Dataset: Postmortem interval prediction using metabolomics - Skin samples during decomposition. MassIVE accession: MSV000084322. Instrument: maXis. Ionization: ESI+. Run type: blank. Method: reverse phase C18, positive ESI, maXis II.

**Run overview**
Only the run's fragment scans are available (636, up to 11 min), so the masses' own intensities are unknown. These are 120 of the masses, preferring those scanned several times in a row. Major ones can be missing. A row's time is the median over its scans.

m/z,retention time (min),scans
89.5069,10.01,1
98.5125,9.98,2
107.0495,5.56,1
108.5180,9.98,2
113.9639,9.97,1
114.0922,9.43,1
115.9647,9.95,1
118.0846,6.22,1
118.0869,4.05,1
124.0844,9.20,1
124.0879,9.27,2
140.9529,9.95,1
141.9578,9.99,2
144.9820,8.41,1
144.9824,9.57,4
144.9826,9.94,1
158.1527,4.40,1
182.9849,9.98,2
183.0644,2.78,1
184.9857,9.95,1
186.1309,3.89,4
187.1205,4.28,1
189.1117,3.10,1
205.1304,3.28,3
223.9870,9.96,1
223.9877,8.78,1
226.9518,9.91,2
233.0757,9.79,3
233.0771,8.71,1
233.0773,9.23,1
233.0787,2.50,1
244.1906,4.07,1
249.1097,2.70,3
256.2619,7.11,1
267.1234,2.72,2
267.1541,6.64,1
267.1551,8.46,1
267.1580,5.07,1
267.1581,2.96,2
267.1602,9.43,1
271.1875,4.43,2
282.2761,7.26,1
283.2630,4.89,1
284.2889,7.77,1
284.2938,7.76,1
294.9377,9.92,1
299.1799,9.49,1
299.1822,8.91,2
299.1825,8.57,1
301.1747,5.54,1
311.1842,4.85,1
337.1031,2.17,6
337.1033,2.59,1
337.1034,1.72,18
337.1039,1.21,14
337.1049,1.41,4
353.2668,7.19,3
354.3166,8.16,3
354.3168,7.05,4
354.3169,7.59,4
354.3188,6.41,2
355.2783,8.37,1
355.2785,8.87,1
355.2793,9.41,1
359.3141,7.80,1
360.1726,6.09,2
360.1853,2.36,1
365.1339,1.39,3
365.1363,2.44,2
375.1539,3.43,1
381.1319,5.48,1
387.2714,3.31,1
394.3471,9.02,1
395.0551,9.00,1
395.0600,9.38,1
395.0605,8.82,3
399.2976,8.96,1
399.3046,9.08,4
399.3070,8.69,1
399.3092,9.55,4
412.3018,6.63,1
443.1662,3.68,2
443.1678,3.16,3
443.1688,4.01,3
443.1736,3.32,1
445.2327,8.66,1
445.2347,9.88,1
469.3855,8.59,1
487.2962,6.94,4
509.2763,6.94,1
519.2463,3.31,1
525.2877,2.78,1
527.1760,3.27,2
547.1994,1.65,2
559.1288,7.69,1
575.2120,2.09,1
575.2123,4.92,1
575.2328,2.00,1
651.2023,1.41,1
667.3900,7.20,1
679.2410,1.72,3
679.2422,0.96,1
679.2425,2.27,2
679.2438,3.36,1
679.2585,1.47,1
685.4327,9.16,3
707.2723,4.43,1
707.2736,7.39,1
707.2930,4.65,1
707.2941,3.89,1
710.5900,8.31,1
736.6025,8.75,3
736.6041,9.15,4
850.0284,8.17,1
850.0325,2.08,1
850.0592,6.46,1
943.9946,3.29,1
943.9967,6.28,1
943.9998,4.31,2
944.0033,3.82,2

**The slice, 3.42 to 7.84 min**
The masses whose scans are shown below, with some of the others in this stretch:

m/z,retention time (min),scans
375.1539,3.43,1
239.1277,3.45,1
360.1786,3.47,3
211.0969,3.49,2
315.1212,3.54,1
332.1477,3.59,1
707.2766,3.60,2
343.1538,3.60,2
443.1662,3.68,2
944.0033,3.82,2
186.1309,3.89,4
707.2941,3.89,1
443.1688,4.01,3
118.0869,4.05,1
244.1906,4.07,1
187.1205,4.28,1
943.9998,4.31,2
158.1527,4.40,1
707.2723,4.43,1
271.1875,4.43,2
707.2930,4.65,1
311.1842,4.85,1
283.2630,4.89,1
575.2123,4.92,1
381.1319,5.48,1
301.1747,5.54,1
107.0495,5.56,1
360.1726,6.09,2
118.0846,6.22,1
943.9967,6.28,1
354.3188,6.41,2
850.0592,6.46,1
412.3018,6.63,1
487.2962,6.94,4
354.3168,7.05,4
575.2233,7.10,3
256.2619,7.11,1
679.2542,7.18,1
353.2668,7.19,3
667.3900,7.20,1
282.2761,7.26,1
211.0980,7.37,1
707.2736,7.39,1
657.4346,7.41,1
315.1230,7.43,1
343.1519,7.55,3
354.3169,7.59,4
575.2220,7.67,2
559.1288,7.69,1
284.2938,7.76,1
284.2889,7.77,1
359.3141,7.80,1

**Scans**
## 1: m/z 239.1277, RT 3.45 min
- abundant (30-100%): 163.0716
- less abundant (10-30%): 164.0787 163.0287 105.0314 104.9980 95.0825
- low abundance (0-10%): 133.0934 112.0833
Composition C13H19O4+; not identified further. This scan alone may not settle the call. Some main peaks are unassigned, so the spectrum may be mixed.

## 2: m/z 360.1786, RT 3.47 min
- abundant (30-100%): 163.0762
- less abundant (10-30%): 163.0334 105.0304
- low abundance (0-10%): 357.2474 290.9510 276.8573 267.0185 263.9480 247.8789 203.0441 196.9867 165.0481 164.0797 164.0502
Best ion formula, uncertain: C20H26NO5+. This scan alone may not settle the call.
Peak assignments:
  163.0762 C10H11O2+

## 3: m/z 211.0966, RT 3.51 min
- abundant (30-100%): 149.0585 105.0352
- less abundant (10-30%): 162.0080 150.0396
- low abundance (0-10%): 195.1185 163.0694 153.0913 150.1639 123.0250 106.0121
Likely 2-(2-Hydroxyethoxy)ethyl benzoate, O=C(OCCOCCO)c1ccccc1 (C11H14O4, [M+H]+). Class: Benzene and substituted derivatives. This scan alone may not settle the call.
Peak assignments:
  105.0352 C7H5O+ benzoyl
  149.0585 C9H9O2+ (*CCOC(=O)c1ccccc1)
  153.0913 C9H13O2+
Ranked candidates for C11H14O4 [M+H]+:
  71% 2-(2-Hydroxyethoxy)ethyl benzoate, O=C(OCCOCCO)c1ccccc1
  29% something else

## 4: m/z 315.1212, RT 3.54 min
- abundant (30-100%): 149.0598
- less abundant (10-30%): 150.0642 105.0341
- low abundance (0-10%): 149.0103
Likely Diethylene glycol dibenzoate, O=C(OCCOCCOC(=O)c1ccccc1)c1ccccc1 (C18H18O5, [M+H]+).
Peak assignments:
  105.0341 C7H5O+ benzoyl
  149.0598 C9H9O2+ (*CCOC(=O)c1ccccc1)
Ranked candidates for C18H18O5 [M+H]+:
  84% Diethylene glycol dibenzoate, O=C(OCCOCCOC(=O)c1ccccc1)c1ccccc1
  16% something else

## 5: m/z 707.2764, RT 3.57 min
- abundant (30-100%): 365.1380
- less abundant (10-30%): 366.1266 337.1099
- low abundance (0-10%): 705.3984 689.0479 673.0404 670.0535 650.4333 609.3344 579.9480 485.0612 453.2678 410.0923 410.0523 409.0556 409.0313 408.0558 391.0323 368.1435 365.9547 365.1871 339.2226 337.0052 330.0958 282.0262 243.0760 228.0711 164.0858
Best ion formula, uncertain: C40H44NaO10+. This ion alone may not settle the call.
Peak assignments:
  243.0760 C16H12NaO+

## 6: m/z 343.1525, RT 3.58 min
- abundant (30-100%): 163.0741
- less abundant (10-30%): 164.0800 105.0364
Likely Di(propylene glycol) dibenzoate, CC(COCC(C)OC(=O)c1ccccc1)OC(=O)c1ccccc1 or a close isomer (C20H22O5, [M+H]+). This scan alone may not settle the call.
Peak assignments:
  163.0741 C10H11O2+
Ranked candidates for C20H22O5 [M+H]+:
  35% Di(propylene glycol) dibenzoate, CC(COCC(C)OC(=O)c1ccccc1)OC(=O)c1ccccc1
  5% 2-(2-benzoyloxypropoxy)propyl benzoate, CC(COC(=O)c1ccccc1)OCC(C)OC(=O)c1ccccc1
  3% 3-(3-benzoyloxypropoxy)propyl benzoate, O=C(OCCCOCCCOC(=O)c1ccccc1)c1ccccc1
  57% something else

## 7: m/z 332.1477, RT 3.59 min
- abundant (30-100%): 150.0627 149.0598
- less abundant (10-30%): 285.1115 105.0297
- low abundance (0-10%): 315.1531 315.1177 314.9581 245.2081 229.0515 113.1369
Composition C18H22NO5+; not identified further. This scan alone may not settle the call.
Peak assignments:
  149.0598 C9H9O2+
  229.0515 C13H9O4+
  285.1115 C17H17O4+

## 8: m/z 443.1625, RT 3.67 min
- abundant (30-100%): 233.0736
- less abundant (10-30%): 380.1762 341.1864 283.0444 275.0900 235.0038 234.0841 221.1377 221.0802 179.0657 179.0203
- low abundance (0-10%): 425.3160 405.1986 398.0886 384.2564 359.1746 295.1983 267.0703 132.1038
Best ion formula, uncertain: C22H28NaO8+. This scan alone may not settle the call. Some main peaks are unassigned, so the spectrum may be mixed.

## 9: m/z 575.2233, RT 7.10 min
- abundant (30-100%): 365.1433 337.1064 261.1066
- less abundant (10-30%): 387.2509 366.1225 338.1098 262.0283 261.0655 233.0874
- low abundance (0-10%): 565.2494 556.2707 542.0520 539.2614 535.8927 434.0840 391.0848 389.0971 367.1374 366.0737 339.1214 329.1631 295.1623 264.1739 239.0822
Best ion formula, uncertain: C31H36NaO9+. This scan alone may not settle the call.

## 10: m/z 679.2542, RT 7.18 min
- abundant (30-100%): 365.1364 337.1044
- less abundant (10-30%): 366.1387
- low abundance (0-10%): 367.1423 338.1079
Candidate ion formulas, none certain: C33H43O15+, score 0.31; C28H43N2O17+, score 0.09.

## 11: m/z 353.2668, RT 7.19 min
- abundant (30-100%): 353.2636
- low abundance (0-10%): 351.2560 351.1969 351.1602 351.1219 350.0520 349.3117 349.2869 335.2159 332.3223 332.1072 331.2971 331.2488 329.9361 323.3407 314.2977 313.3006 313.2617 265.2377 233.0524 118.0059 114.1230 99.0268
Composition C19H38NaO4+; not identified further. This ion alone may not settle the call.

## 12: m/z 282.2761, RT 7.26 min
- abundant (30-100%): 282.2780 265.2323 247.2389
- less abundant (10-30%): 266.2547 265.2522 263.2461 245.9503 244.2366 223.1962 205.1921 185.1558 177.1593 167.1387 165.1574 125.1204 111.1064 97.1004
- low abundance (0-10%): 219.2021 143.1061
Composition C18H36NO+; not identified further. This scan alone may not settle the call.

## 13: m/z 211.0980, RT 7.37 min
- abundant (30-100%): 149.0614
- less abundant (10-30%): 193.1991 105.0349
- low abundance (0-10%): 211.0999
Likely 2-(2-Hydroxyethoxy)ethyl benzoate, O=C(OCCOCCO)c1ccccc1 (C11H14O4, [M+H]+).
Peak assignments:
  105.0349 C7H5O+ benzoyl
  149.0614 C9H9O2+ (*CCOC(=O)c1ccccc1)
Ranked candidates for C11H14O4 [M+H]+:
  70% 2-(2-Hydroxyethoxy)ethyl benzoate, O=C(OCCOCCO)c1ccccc1
  30% something else

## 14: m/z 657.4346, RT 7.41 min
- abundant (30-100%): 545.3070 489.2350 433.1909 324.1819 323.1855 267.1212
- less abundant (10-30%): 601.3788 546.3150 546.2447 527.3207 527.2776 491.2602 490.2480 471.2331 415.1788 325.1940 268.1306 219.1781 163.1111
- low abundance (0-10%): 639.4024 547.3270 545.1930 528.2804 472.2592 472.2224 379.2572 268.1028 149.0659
Tentatively CC(C)(C)c1cc(CCC(=O)OCC(CO)(CO)COC(=O)CCc2cc(C(C)(C)C)c(O)c(C(C)(C)C)c2)cc(C(C)(C)C)c1O (C39H60O8, [M+H]+). This scan alone may not settle the call.
Peak assignments:
  163.1111 C11H15O+
  267.1212 C14H19O5+
  323.1855 C18H27O5+
  325.1940 C25H25+
  415.1788 C23H27O7+
  433.1909 C23H29O8+
  471.2331 C27H35O7+
  491.2602 C27H39O8+
  545.3070 C31H45O8+
  547.3270 C31H47O8+
  601.3788 C35H53O8+
Ranked candidates for C39H60O8 [M+H]+:
  54% CC(C)(C)c1cc(CCC(=O)OCC(CO)(CO)COC(=O)CCc2cc(C(C)(C)C)c(O)c(C(C)(C)C)c2)cc(C(C)(C)C)c1O
  3% CC(C)(C)c1cc(CCC(=O)OCC(C)(COC(=O)CCc2cc(C(C)(C)C)c(O)c(C(C)(C)C)c2)C(O)O)cc(C(C)(C)C)c1O
  43% something else

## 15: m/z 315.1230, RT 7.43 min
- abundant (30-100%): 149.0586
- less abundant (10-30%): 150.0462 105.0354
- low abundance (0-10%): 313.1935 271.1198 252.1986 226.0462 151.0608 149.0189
Likely Diethylene glycol dibenzoate, O=C(OCCOCCOC(=O)c1ccccc1)c1ccccc1 (C18H18O5, [M+H]+).
Peak assignments:
  105.0354 C7H5O+ benzoyl
  149.0586 C9H9O2+ (*CCOC(=O)c1ccccc1)
Ranked candidates for C18H18O5 [M+H]+:
  82% Diethylene glycol dibenzoate, O=C(OCCOCCOC(=O)c1ccccc1)c1ccccc1
  18% something else

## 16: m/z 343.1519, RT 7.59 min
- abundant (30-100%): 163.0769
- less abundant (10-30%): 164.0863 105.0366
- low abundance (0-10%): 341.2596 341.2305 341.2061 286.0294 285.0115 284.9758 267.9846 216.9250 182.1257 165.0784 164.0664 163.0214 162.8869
Likely Di(propylene glycol) dibenzoate, CC(COCC(C)OC(=O)c1ccccc1)OC(=O)c1ccccc1 (C20H22O5, [M+H]+). This scan alone may not settle the call.
Peak assignments:
  163.0769 C10H11O2+ (*CC(C)OC(=O)c1ccccc1)
Ranked candidates for C20H22O5 [M+H]+:
  71% Di(propylene glycol) dibenzoate, CC(COCC(C)OC(=O)c1ccccc1)OC(=O)c1ccccc1
  4% 2-(2-benzoyloxypropoxy)propyl benzoate, CC(COC(=O)c1ccccc1)OCC(C)OC(=O)c1ccccc1
  25% something else

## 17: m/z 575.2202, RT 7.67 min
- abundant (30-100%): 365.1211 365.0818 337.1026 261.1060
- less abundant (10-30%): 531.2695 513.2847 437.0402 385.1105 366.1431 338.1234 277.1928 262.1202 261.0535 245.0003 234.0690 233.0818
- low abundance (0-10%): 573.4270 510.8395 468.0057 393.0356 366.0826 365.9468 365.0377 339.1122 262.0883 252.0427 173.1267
Ion C31H36NaO9+, likely [M+Na]+ of C31H36O9; structure open. This scan alone may not settle the call.
Peak assignments:
  233.0818 C13H13O4+
  337.1026 C18H18NaO5+
  365.0818 C15H18NaO9+

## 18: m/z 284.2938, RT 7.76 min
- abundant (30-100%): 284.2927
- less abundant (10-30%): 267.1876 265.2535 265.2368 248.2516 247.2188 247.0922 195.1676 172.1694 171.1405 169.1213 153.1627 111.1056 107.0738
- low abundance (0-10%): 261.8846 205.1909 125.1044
Best ion formula, uncertain: C18H38NO+. This scan alone may not settle the call.

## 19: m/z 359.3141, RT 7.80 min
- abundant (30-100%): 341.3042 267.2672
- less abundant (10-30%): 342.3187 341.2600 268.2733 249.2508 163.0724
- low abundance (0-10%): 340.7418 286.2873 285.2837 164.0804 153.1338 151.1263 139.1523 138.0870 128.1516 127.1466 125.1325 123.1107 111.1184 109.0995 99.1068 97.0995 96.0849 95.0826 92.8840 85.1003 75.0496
A weak lead: MG 18:0, C21H42O4, [M+H]+.
Peak assignments:
  85.1003 C6H13+
  97.0995 C7H13+
  109.0995 C8H13+
  111.1184 C8H15+
  125.1325 C9H17+
  127.1466 C9H19+
  267.2672 C18H35O+
  341.3042 C21H41O3+

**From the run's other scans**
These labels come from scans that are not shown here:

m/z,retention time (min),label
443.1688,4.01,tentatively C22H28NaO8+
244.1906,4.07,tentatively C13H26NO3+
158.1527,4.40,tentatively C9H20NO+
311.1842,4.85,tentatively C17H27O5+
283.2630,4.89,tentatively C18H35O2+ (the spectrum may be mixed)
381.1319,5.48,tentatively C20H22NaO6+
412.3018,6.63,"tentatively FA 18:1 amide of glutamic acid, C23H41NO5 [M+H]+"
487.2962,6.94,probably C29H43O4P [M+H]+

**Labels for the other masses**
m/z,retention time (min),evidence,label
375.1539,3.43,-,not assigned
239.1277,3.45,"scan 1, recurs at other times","probably C13H19O4+ (the spectrum may be mixed) (perhaps background, or a peak's tail)"
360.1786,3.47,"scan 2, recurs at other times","tentatively C20H26NO5+ (perhaps background, or a peak's tail)"
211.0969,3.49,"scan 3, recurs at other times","likely 2-(2-Hydroxyethoxy)ethyl benzoate, C11H14O4 [M+H]+, usually a lab contaminant (perhaps background, or a peak's tail)"
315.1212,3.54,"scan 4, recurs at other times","likely Diethylene glycol dibenzoate, C18H18O5 [M+H]+, usually a lab contaminant (perhaps background, or a peak's tail)"
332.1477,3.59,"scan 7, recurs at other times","probably C18H22NO5+ (perhaps background, or a peak's tail)"
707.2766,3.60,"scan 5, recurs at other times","tentatively C40H44NaO10+ (perhaps background, or a peak's tail)"
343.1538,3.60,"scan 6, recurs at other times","likely Di(propylene glycol) dibenzoate or an isomer, C20H22O5 [M+H]+, usually a lab contaminant (perhaps background, or a peak's tail)"
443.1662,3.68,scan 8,tentatively C22H28NaO8+ (the spectrum may be mixed)
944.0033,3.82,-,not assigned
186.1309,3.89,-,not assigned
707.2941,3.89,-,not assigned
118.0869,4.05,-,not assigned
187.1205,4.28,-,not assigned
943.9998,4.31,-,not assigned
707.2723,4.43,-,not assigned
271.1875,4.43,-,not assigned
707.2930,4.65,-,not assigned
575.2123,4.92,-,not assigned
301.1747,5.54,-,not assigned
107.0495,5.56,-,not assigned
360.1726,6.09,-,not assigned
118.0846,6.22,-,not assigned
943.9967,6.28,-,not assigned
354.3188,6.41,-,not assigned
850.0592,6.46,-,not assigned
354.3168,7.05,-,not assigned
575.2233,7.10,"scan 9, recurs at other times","tentatively C31H36NaO9+ (perhaps background, or a peak's tail)"
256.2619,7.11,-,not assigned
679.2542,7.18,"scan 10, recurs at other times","not assigned (perhaps background, or a peak's tail)"
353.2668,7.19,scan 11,probably C19H38NaO4+
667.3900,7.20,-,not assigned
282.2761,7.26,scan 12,probably C18H36NO+
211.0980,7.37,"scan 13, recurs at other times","likely 2-(2-Hydroxyethoxy)ethyl benzoate, C11H14O4 [M+H]+, usually a lab contaminant (perhaps background, or a peak's tail)"
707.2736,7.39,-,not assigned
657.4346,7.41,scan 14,"tentatively CC(C)(C)c1cc(CCC(=O)OCC(CO)(CO)COC(=O)CCc2cc(C(C)(C)C)c(O)c(C(C)(C)C)c2)cc(C(C)(C)C)c1O, C39H60O8 [M+H]+, usually a lab contaminant"
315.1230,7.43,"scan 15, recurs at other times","likely Diethylene glycol dibenzoate, C18H18O5 [M+H]+, usually a lab contaminant (perhaps background, or a peak's tail)"
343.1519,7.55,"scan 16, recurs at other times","likely Di(propylene glycol) dibenzoate, C20H22O5 [M+H]+, usually a lab contaminant (perhaps background, or a peak's tail)"
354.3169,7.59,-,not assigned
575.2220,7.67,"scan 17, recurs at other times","probably C31H36O9 [M+Na]+ (perhaps background, or a peak's tail)"
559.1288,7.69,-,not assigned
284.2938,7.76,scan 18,tentatively C18H38NO+
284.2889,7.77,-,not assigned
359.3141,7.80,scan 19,"tentatively MG 18:0, C21H42O4 [M+H]+"